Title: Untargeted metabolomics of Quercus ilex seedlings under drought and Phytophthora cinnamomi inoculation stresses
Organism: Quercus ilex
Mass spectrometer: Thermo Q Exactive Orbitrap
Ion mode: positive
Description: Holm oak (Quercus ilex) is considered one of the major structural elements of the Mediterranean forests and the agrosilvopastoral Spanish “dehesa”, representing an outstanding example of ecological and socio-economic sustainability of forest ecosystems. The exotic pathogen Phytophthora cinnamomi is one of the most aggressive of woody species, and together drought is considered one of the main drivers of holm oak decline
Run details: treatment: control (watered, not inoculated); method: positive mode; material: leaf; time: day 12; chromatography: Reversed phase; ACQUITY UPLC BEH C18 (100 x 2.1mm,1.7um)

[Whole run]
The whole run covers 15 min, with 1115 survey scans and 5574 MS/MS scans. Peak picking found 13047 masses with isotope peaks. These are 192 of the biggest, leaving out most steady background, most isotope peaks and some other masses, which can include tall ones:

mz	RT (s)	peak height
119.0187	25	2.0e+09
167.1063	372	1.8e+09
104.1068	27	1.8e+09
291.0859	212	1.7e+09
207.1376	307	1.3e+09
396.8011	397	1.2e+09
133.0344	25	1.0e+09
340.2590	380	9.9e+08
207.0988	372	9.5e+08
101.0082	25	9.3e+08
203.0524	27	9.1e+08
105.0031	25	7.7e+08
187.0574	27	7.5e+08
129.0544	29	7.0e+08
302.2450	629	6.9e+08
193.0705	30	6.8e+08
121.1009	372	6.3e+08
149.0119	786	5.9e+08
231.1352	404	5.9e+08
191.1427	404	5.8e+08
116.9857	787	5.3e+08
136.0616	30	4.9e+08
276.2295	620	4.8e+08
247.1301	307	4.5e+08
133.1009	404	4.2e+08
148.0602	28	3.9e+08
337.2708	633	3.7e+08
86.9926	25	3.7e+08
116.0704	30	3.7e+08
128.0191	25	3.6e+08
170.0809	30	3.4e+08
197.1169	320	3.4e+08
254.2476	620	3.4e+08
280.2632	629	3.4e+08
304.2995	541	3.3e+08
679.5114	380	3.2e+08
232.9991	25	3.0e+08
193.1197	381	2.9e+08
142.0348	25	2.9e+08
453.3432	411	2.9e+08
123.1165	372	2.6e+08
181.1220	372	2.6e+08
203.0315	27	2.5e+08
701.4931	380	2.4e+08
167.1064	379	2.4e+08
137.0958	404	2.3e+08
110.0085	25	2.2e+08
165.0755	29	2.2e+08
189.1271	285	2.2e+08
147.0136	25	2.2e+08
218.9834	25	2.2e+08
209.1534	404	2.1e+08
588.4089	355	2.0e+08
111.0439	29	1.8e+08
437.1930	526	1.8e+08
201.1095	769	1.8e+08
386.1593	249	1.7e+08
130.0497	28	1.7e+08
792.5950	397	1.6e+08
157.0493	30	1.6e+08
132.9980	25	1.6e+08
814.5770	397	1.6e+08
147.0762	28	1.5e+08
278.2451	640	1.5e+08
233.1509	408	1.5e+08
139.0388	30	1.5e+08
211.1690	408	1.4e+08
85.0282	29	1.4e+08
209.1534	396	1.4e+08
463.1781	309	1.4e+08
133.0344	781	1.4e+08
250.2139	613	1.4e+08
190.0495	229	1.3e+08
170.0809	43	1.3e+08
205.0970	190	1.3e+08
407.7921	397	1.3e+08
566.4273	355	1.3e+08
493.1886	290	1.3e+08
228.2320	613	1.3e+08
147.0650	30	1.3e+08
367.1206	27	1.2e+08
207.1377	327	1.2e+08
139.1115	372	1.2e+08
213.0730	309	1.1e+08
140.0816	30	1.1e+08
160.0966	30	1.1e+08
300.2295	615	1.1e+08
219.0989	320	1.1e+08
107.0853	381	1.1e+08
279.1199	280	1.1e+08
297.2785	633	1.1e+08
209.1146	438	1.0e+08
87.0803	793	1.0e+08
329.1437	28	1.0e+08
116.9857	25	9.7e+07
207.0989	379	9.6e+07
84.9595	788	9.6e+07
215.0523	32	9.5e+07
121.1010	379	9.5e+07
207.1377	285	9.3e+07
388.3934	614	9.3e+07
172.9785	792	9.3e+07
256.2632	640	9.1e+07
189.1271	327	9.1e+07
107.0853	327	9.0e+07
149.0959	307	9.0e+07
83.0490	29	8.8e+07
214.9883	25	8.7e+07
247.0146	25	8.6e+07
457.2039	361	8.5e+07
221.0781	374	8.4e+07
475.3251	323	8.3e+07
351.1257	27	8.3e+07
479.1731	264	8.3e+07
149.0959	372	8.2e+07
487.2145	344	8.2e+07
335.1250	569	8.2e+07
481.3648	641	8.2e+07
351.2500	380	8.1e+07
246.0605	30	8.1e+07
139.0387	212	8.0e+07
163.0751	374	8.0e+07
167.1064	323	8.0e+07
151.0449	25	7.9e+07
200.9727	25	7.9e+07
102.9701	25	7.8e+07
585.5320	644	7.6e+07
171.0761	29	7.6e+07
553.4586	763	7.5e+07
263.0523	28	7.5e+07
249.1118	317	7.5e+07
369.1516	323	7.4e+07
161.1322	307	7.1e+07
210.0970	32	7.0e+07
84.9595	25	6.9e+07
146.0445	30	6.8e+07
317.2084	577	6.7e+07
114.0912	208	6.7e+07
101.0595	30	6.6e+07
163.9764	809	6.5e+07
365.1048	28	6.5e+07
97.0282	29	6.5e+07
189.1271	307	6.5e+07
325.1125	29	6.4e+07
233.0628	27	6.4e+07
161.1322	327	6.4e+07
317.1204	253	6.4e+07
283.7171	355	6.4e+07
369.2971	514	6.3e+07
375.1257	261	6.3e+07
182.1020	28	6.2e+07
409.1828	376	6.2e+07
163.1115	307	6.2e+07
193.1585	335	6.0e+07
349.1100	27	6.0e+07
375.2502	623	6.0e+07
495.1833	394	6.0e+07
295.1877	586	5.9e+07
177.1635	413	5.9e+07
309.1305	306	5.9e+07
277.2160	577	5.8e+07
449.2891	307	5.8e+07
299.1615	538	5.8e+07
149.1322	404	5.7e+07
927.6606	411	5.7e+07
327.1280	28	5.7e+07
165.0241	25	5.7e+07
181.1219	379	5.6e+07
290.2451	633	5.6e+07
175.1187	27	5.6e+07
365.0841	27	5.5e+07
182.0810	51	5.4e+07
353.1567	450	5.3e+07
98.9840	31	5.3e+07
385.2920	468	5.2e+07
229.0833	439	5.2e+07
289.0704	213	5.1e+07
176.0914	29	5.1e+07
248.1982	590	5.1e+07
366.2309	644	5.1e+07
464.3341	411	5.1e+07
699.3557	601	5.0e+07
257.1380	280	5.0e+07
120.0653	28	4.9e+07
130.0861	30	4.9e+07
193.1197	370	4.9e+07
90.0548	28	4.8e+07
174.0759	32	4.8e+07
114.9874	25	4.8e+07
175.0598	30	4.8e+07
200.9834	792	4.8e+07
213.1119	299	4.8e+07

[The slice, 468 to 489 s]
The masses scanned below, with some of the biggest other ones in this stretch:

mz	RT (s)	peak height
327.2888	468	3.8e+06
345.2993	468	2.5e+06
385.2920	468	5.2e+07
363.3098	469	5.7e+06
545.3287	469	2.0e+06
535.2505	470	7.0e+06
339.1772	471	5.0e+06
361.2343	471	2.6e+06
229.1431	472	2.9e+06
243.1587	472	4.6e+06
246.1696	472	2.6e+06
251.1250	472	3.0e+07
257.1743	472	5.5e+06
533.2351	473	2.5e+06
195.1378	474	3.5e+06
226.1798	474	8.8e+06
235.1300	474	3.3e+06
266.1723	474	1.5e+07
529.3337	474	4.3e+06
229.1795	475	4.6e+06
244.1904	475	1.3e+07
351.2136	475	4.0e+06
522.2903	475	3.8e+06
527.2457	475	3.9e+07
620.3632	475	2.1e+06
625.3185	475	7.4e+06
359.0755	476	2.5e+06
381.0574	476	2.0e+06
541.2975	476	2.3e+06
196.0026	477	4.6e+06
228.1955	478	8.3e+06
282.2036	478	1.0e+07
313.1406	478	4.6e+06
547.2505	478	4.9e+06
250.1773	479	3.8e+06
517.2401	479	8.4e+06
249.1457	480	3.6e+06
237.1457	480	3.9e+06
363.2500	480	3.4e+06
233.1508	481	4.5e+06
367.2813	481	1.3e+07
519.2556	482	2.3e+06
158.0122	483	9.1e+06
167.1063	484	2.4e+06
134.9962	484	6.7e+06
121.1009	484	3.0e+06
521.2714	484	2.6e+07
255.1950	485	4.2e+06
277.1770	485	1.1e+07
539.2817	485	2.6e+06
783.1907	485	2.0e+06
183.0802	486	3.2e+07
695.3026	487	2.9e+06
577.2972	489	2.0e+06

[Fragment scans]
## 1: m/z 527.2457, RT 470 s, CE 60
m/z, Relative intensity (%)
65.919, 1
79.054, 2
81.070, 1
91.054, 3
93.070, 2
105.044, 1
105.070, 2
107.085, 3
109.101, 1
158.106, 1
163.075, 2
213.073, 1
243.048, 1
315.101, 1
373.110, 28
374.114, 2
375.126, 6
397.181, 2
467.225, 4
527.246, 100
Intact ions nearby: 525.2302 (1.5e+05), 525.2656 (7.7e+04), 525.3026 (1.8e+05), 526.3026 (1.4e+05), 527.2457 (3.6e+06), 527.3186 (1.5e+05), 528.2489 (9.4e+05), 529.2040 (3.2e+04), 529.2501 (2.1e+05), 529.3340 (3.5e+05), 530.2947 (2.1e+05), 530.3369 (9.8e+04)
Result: C24H40NaO11+; most likely C24H40O11 as [M+Na]+. No structure assigned.
Peak assignments: 527.246: C24H40NaO11+ (precursor); 467.225: C22H36NaO9+ loss of C2H4O2; 375.126: C14H24NaO10+; 373.110: C14H22NaO10+; 243.048: C8H12NaO7+; 213.073: C8H14NaO5+; 163.075: C10H11O2+; 109.101: C8H13+; 107.085: C8H11+; 105.070: C8H9+; 93.070: C7H9+; 91.054: C7H7+; 81.070: C6H9+; 79.054: C6H7+

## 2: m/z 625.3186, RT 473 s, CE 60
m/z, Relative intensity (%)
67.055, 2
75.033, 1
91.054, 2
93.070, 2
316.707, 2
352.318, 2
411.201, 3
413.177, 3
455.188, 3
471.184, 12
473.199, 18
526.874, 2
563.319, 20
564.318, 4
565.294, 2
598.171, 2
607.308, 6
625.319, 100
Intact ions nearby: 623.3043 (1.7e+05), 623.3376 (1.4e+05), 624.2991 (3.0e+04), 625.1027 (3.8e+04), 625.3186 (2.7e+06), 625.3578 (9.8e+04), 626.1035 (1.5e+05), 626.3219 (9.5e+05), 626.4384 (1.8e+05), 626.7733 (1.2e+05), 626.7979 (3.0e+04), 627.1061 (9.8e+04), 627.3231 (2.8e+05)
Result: Tentative composition C30H50NaO12+.
Peak assignments: 625.319: C30H50NaO12+ (precursor); 607.308: C30H48NaO11+ loss of H2O; 563.319: C29H48NaO9+ loss of CH2O3; 473.199: C20H34NaO11+; 455.188: C20H32NaO10+; 413.177: C18H30NaO9+; 411.201: C21H31O8+; 93.070: C7H9+; 91.054: C7H7+; 67.055: C5H7+

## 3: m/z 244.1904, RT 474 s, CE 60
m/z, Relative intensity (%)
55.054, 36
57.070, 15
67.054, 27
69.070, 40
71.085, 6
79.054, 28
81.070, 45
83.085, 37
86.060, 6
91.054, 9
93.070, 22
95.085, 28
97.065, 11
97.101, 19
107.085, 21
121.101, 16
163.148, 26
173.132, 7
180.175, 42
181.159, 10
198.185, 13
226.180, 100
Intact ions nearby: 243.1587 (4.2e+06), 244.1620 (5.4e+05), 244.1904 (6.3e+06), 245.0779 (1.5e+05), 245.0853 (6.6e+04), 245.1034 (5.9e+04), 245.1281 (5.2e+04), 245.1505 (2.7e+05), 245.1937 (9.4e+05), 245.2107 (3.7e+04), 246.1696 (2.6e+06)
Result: C13H26NO3+; most likely C13H25NO3 as [M+H]+. No structure assigned. Likely class: Fatty Acyls.
Peak assignments: 226.180: C13H24NO2+ loss of H2O; 198.185: C12H24NO+ loss of CH2O2; 181.159: C12H21O+ loss of CH5NO2; 180.175: C12H22N+ loss of CH2O2 + H2O; 173.132: C13H17+; 163.148: C12H19+; 121.101: C9H13+; 107.085: C8H11+; 97.101: C7H13+; 97.065: C6H9O+; 95.085: C7H11+; 93.070: C7H9+; 91.054: C7H7+; 86.060: C4H8NO+; 83.085: C6H11+; 81.070: C6H9+; 79.054: C6H7+; 71.085: C5H11+; 69.070: C5H9+; 67.054: C5H7+; 57.070: C4H9+; 55.054: C4H7+
Ranked candidates for C13H25NO3 [M+H]+: 13-amino-13-oxotridecanoic acid, NC(=O)CCCCCCCCCCCC(=O)O (in silico) 0.21; not listed 0.79

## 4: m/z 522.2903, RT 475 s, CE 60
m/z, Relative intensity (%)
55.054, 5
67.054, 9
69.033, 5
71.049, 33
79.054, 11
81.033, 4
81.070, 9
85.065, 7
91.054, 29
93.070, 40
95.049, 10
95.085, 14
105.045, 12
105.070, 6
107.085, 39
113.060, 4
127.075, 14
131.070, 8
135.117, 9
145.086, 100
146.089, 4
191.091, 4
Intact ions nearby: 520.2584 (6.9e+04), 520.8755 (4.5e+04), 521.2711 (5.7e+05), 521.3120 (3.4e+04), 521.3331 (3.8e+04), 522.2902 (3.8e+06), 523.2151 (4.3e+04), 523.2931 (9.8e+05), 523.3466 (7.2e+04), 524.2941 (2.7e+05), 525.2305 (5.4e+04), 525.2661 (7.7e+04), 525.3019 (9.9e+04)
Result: Appears at about the same time as scan 1, and the two masses fit one molecule, C24H40O11, as [M+Na]+ there and [M+NH4]+ here. So this ion is probably C24H44NO11+.
Peak assignments: 145.086: C7H13O3+; 135.117: C10H15+; 131.070: C6H11O3+; 127.075: C7H11O2+; 107.085: C8H11+; 105.070: C8H9+; 95.085: C7H11+; 95.049: C6H7O+; 93.070: C7H9+; 91.054: C7H7+; 85.065: C5H9O+; 81.070: C6H9+; 79.054: C6H7+; 71.049: C4H7O+; 69.033: C4H5O+; 67.054: C5H7+; 55.054: C4H7+

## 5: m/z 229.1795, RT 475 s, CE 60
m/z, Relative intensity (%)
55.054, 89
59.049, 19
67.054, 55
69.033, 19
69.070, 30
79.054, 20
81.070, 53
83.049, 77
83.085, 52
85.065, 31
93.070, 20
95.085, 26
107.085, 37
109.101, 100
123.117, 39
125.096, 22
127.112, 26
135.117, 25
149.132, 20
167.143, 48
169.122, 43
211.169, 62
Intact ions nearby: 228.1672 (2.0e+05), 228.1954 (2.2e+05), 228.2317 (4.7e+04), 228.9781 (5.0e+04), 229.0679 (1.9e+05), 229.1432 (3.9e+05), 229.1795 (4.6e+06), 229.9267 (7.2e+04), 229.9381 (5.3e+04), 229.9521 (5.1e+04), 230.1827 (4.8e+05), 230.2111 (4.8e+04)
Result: The ion is C13H25O3+.
Peak assignments: 211.169: C13H23O2+ loss of H2O; 169.122: C10H17O2+ loss of C3H8O; 167.143: C11H19O+ loss of C2H6O2; 149.132: C11H17+; 135.117: C10H15+; 127.112: C8H15O+; 125.096: C8H13O+; 123.117: C9H15+; 109.101: C8H13+; 107.085: C8H11+; 95.085: C7H11+; 93.070: C7H9+; 85.065: C5H9O+; 83.085: C6H11+; 83.049: C5H7O+; 81.070: C6H9+; 79.054: C6H7+; 69.070: C5H9+; 69.033: C4H5O+; 67.054: C5H7+; 59.049: C3H7O+; 55.054: C4H7+

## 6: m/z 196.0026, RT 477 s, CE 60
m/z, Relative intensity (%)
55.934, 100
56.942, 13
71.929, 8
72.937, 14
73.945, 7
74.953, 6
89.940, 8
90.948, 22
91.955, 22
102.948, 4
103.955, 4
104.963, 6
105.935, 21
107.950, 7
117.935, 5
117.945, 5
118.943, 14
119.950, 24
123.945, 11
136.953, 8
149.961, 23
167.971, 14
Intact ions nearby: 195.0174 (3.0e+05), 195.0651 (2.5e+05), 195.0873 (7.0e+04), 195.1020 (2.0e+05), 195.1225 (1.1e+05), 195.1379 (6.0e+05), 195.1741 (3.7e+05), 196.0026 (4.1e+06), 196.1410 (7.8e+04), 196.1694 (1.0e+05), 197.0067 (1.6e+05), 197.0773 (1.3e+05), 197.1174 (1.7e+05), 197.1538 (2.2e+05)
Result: Reads as inorganic or metal-containing ion.

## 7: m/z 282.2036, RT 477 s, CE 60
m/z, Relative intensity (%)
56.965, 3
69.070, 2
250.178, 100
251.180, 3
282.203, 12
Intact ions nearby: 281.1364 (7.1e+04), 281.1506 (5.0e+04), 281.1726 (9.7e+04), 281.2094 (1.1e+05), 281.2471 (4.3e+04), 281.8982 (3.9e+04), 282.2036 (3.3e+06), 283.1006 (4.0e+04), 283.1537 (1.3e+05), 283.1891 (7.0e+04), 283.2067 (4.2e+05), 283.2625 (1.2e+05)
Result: Neutral losses: CH4O to 250.178. Candidate ion formulas, none certain: C14H29NNaO3+, score 0.12. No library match.

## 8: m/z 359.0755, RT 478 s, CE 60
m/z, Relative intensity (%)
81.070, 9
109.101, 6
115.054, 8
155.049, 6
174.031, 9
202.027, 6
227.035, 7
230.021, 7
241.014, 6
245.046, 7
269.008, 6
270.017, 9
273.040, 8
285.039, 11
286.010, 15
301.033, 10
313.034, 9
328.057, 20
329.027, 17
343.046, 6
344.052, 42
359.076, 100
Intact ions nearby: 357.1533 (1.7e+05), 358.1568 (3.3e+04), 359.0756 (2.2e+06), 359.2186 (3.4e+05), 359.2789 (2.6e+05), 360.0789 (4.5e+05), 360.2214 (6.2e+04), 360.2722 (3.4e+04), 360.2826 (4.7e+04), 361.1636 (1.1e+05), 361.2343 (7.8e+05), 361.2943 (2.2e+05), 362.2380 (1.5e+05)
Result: C18H15O8+; most likely C18H14O8 as [M+H]+. No structure assigned.
Peak assignments: 359.076: C18H15O8+ (precursor); 344.052: C17H12O8+•; 328.057: C17H12O7+•; 313.034: C16H9O7+ loss of C2H6O; 301.033: C15H9O7+ loss of C3H6O; 285.039: C15H9O6+ loss of C3H6O2; 273.040: C14H9O6+ loss of C4H6O2; 202.027: C11H6O4+•; 174.031: C10H6O3+•; 155.049: C11H7O+; 115.054: C9H7+; 81.070: C6H9+
Ranked candidates for C18H14O8 [M+H]+: COc1cc2c(=O)oc3c(OC)c(OC)cc4c(=O)oc(c1OC)c2c34 0.13; not listed 0.87

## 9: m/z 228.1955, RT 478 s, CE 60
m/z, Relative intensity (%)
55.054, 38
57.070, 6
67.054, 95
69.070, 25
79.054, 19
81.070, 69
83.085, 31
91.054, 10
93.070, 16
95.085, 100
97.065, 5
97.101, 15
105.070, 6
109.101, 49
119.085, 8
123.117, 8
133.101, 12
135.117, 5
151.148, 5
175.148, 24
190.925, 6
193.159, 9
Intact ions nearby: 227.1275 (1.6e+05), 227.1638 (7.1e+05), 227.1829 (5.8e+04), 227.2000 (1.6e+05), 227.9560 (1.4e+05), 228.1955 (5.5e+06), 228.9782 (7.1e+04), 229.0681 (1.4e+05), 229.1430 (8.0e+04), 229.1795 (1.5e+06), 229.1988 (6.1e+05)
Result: The ion is C13H26NO2+.
Peak assignments: 193.159: C13H21O+ loss of H2O + NH3; 175.148: C13H19+ loss of 2 H2O + NH3; 151.148: C11H19+ loss of C2H7NO2; 135.117: C10H15+; 133.101: C10H13+; 123.117: C9H15+; 119.085: C9H11+; 109.101: C8H13+; 105.070: C8H9+; 97.101: C7H13+; 97.065: C6H9O+; 95.085: C7H11+; 93.070: C7H9+; 91.054: C7H7+; 83.085: C6H11+; 81.070: C6H9+; 79.054: C6H7+; 69.070: C5H9+; 67.054: C5H7+; 57.070: C4H9+; 55.054: C4H7+

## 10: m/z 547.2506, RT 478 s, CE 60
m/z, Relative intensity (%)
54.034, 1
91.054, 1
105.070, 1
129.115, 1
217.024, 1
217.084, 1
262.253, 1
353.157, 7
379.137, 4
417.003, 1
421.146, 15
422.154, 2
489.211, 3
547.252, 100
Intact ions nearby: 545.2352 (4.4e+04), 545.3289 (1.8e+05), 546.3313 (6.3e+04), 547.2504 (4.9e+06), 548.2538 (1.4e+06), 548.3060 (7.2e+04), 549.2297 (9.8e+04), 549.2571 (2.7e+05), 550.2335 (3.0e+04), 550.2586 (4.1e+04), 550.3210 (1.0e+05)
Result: Tentative composition C27H40NaO10+.
Peak assignments: 547.252: C27H40NaO10+ (precursor); 422.154: C19H27NaO9+•; 421.146: C19H26NaO9+; 379.137: C19H23O8+; 353.157: C16H26NaO7+; 217.084: C11H14NaO3+; 105.070: C8H9+; 91.054: C7H7+

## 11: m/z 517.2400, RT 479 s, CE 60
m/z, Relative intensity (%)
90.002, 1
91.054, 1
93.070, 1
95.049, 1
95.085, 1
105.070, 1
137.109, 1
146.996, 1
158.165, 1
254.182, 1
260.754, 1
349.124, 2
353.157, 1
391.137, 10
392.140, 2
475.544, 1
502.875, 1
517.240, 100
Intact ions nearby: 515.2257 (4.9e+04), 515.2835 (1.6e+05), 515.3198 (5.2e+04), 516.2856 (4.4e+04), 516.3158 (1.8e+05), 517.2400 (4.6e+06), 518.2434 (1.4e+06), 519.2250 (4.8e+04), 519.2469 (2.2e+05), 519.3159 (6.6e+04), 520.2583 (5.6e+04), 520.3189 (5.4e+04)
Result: Tentative composition C26H38NaO9+.
Peak assignments: 517.240: C26H38NaO9+ (precursor); 391.137: C18H24NaO8+; 353.157: C16H26NaO7+; 105.070: C8H9+; 95.085: C7H11+; 95.049: C6H7O+; 93.070: C7H9+; 91.054: C7H7+

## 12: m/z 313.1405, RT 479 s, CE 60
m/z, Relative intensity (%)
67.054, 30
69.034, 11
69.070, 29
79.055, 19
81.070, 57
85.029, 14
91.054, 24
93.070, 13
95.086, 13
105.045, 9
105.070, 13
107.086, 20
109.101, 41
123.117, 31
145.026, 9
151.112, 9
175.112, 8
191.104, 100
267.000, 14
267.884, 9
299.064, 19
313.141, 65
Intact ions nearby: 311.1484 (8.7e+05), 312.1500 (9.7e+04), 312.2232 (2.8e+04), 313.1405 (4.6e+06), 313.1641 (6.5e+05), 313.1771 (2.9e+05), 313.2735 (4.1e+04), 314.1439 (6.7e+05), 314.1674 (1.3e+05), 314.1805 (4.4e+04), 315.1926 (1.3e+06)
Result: Fragments with one fitting formula: 151.112 C10H15O+, 123.117 C9H15+, 109.101 C8H13+, 107.086 C8H11+, 105.070 C8H9+, 105.045 C6H5N2+, 95.086 C7H11+, 93.070 C7H9+, 91.054 C7H7+, 85.029 C4H5O2+, 81.070 C6H9+, 79.055 C6H7+, 69.070 C5H9+, 69.034 C4H5O+, 67.054 C5H7+. Often a marker: 91.054 (benzyl or tropylium); isomers are possible. Candidate ion formulas, none certain: C15H17N6O2+, score 0.20; C17H22NaO4+, score 0.17. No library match.

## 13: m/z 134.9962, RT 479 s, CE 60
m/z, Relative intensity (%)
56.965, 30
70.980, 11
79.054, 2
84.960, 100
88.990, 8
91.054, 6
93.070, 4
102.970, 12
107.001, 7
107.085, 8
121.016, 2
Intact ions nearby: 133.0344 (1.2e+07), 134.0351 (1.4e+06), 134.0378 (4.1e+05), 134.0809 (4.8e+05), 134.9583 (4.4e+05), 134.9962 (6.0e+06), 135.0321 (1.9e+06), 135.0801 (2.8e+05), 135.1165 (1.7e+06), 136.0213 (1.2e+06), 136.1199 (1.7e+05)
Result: Reads as calcium adduct ion (CaC2H7O4+).

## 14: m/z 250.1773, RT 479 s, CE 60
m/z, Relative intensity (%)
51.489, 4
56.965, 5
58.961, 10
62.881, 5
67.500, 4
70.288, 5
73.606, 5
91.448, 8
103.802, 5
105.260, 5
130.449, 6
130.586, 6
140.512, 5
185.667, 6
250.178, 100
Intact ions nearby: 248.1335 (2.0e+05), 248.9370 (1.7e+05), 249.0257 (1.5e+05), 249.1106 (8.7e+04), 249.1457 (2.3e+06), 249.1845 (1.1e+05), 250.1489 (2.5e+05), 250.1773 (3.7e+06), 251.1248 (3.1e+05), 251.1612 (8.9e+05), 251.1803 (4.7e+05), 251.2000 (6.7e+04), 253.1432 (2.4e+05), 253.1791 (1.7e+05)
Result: The ion is C13H25NNaO2+. This ion alone may not settle the call.

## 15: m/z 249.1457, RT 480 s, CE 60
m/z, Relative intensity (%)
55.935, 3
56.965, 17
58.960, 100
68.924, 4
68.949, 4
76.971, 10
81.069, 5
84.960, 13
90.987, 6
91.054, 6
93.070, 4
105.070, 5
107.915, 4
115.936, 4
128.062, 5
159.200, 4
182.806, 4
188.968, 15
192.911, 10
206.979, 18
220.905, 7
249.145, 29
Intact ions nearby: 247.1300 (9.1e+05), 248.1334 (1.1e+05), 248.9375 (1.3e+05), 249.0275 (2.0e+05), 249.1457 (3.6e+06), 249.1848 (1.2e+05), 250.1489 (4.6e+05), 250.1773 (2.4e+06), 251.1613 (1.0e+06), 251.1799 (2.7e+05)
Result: The ion is C13H22NaO3+. This ion alone may not settle the call. Some main peaks are unassigned, so the spectrum may be mixed.

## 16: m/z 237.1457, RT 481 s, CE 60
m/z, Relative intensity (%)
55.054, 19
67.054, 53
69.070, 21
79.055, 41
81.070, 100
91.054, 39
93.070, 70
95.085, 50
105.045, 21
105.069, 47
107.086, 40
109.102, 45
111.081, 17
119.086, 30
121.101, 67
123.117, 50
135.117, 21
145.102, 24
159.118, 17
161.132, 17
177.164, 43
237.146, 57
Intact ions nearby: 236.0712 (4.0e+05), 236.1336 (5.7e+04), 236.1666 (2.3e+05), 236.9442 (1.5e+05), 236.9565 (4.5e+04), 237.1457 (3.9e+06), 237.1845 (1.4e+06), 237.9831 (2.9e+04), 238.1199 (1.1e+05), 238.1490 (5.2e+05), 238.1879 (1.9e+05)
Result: C12H22NaO3+; most likely C12H22O3 as [M+Na]+. No structure assigned.
Peak assignments: 237.146: C12H22NaO3+ (precursor); 161.132: C12H17+; 145.102: C11H13+; 135.117: C10H15+; 123.117: C9H15+; 121.101: C9H13+; 119.086: C9H11+; 111.081: C7H11O+; 109.102: C8H13+; 107.086: C8H11+; 105.069: C8H9+; 95.085: C7H11+; 93.070: C7H9+; 91.054: C7H7+; 81.070: C6H9+; 79.055: C6H7+; 69.070: C5H9+; 67.054: C5H7+; 55.054: C4H7+

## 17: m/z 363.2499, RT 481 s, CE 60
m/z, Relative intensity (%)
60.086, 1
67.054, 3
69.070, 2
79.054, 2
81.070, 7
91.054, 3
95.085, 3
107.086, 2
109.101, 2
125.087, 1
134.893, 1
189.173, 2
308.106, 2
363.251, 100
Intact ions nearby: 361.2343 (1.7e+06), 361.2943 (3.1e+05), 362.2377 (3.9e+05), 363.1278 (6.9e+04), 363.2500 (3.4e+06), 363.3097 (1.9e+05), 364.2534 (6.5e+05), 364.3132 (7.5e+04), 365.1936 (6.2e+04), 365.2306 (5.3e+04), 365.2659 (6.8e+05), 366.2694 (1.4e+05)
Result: Candidate ion formulas, none certain: C20H36NaO4+, score 0.53; C20H34F3O2+, score 0.28. Top candidate: [M+Na]+ of C20H36O4. Under C20H36NaO4+: fragments: 109.101 C8H13+, 107.086 C8H11+, 95.085 C7H11+, 91.054 C7H7+, 81.070 C6H9+, 79.054 C6H7+, 69.070 C5H9+, 67.054 C5H7+. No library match.

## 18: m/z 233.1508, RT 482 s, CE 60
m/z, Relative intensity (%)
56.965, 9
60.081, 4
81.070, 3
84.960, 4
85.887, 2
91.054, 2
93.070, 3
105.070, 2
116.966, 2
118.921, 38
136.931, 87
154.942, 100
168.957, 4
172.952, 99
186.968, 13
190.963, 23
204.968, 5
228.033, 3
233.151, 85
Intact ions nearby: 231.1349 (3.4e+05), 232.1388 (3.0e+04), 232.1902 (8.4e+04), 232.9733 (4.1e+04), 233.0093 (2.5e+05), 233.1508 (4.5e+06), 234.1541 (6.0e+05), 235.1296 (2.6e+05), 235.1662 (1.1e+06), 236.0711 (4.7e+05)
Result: The ion is C13H22NaO2+. This ion alone may not settle the call. Some main peaks are unassigned, so the spectrum may be mixed.

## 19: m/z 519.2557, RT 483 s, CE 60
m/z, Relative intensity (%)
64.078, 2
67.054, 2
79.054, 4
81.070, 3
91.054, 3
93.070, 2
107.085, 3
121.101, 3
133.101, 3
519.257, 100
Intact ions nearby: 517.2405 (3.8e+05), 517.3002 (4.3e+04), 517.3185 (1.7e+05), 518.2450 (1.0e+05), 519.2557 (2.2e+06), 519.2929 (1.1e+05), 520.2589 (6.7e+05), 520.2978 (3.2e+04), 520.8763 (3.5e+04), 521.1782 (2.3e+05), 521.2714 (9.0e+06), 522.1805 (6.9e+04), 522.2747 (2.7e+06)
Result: Tentative composition C26H40NaO9+. This ion alone may not settle the call.
Peak assignments: 519.257: C26H40NaO9+ (precursor); 133.101: C10H13+; 121.101: C9H13+; 107.085: C8H11+; 93.070: C7H9+; 91.054: C7H7+; 81.070: C6H9+; 79.054: C6H7+; 67.054: C5H7+

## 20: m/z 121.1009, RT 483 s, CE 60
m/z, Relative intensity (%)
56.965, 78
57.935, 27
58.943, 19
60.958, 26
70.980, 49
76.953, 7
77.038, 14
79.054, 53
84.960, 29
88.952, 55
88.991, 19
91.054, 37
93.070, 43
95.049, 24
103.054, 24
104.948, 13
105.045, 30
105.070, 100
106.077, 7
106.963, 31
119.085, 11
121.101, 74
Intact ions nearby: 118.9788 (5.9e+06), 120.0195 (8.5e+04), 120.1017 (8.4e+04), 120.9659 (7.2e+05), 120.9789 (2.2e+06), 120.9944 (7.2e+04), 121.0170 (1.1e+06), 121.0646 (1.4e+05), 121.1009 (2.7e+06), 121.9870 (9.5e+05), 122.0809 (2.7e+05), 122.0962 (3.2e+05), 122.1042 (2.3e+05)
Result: The ion is C9H13+. Some main peaks are unassigned, so the spectrum may be mixed. The spectrum may be mixed.

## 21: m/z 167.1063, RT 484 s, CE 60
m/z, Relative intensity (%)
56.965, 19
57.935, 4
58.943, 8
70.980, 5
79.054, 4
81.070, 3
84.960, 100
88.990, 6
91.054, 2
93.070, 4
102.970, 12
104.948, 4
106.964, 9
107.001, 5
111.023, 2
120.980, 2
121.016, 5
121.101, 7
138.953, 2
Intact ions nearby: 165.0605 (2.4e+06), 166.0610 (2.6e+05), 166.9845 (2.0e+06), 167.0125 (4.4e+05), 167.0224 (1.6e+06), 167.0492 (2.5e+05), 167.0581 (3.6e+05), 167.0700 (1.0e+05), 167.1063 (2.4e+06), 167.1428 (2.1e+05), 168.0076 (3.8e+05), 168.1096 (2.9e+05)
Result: C10H15O2+; most likely C10H14O2 as [M+H]+. No structure assigned. Some main peaks are unassigned, so the spectrum may be mixed. The spectrum may be mixed.

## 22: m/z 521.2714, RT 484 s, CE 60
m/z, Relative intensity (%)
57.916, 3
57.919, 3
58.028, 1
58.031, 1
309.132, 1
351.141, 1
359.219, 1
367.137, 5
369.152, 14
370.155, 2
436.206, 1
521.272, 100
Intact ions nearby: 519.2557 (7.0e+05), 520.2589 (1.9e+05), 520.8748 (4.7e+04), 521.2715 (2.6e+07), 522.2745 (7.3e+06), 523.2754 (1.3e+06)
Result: C26H42NaO9+; most likely C26H42O9 as [M+Na]+. No structure assigned.
Peak assignments: 521.272: C26H42NaO9+ (precursor); 369.152: C16H26NaO8+; 367.137: C16H24NaO8+; 359.219: C20H32NaO4+; 351.141: C16H24NaO7+; 309.132: C16H21O6+

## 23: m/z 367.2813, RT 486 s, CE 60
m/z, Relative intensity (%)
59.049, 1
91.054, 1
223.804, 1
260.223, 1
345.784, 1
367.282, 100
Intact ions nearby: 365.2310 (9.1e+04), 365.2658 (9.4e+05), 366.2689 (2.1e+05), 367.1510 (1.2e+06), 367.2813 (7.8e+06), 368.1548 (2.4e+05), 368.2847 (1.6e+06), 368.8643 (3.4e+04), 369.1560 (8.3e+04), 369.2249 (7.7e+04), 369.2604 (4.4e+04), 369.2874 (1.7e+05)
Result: Tentative composition C20H40NaO4+. This ion alone may not settle the call.

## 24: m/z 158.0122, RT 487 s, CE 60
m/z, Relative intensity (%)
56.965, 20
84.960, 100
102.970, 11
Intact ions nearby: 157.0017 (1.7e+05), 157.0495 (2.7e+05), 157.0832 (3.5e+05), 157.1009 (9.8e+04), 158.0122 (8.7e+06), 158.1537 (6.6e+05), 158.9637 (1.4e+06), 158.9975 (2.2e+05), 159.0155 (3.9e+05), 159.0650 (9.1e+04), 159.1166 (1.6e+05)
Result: Reads as calcium adduct ion (CaC4H8NO3+).

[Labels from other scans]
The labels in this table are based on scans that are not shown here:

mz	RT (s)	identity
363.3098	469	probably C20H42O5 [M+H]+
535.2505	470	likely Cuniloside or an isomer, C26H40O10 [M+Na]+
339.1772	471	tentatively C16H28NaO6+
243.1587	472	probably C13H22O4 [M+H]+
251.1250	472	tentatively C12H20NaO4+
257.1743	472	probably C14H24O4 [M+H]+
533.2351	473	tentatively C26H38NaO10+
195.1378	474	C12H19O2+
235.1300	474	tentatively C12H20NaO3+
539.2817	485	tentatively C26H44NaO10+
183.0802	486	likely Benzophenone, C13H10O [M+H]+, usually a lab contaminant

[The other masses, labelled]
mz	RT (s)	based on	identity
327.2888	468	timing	probably [M+H-2H2O]+ of the molecule that gives 363.3098 (C20H42O5)
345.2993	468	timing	probably [M+H-H2O]+ of the molecule that gives 363.3098 (C20H42O5)
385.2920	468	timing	probably [M+Na]+ of the molecule that gives 363.3098 (C20H42O5)
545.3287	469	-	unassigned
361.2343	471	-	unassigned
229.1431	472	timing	probably [M+H]+ of the molecule that gives 251.1250 (tentatively C12H20O4)
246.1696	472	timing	probably [M+NH4]+ of the molecule that gives 251.1250 (tentatively C12H20O4)
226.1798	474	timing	probably [M+H-H2O]+ of the molecule that gives 244.1904 (C13H25NO3)
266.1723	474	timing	probably [M+Na]+ of the molecule that gives 244.1904 (C13H25NO3)
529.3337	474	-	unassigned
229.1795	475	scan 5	C13H25O3+
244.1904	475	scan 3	probably C13H25NO3 [M+H]+
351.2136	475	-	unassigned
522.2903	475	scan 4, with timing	probably [M+NH4]+ of the molecule that gives 527.2457 (C24H40O11)
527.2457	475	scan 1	probably C24H40O11 [M+Na]+
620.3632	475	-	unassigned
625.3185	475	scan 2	tentatively C30H50NaO12+
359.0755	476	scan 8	probably C18H14O8 [M+H]+
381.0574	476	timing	probably [M+Na]+ of the molecule that gives 359.0755 (C18H14O8)
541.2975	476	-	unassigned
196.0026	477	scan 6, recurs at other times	probably an inorganic or metal-containing ion (perhaps background, or a peak's tail)
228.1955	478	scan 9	C13H26NO2+
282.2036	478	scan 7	unassigned
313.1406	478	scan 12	unassigned
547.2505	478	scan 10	tentatively C27H40NaO10+
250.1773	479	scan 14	probably C13H25NNaO2+
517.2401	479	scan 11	tentatively C26H38NaO9+
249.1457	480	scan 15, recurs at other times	probably C13H22NaO3+ (the spectrum may be mixed) (perhaps background, or a peak's tail)
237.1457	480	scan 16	probably C12H22O3 [M+Na]+
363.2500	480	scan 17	unassigned
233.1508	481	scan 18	probably C13H22NaO2+ (the spectrum may be mixed)
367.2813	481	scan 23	tentatively C20H40NaO4+
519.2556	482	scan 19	tentatively C26H40NaO9+
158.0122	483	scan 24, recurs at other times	probably a calcium adduct ion (perhaps background, or a peak's tail)
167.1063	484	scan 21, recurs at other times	probably C10H14O2 [M+H]+ (the spectrum may be mixed) (perhaps background, or a peak's tail)
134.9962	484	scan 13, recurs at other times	probably a calcium adduct ion (perhaps background, or a peak's tail)
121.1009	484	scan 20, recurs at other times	probably C9H13+ (the spectrum may be mixed) (perhaps background, or a peak's tail)
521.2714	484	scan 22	probably C26H42O9 [M+Na]+
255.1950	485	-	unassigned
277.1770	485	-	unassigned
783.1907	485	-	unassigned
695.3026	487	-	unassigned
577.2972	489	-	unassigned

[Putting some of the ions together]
- At 469 s, 4 masses probably come from one molecule, C20H42O5: 363.3098 [M+H]+, 385.2920 [M+Na]+, 345.2993 [M+H-H2O]+ and 327.2888 [M+H-2H2O]+.
- At 472 s, 3 masses probably come from one molecule, C12H20O4: 251.1250 [M+Na]+, 229.1431 [M+H]+ and 246.1696 [M+NH4]+.
- At 475 s, 2 masses probably come from one molecule, C24H40O11: 527.2457 [M+Na]+ and 522.2903 [M+NH4]+.
- At 475 s, 3 masses probably come from one molecule, C13H25NO3: 244.1904 [M+H]+, 266.1723 [M+Na]+ and 226.1798 [M+H-H2O]+.
- At 476 s, 2 masses probably come from one molecule, C18H14O8: 359.0755 [M+H]+ and 381.0574 [M+Na]+.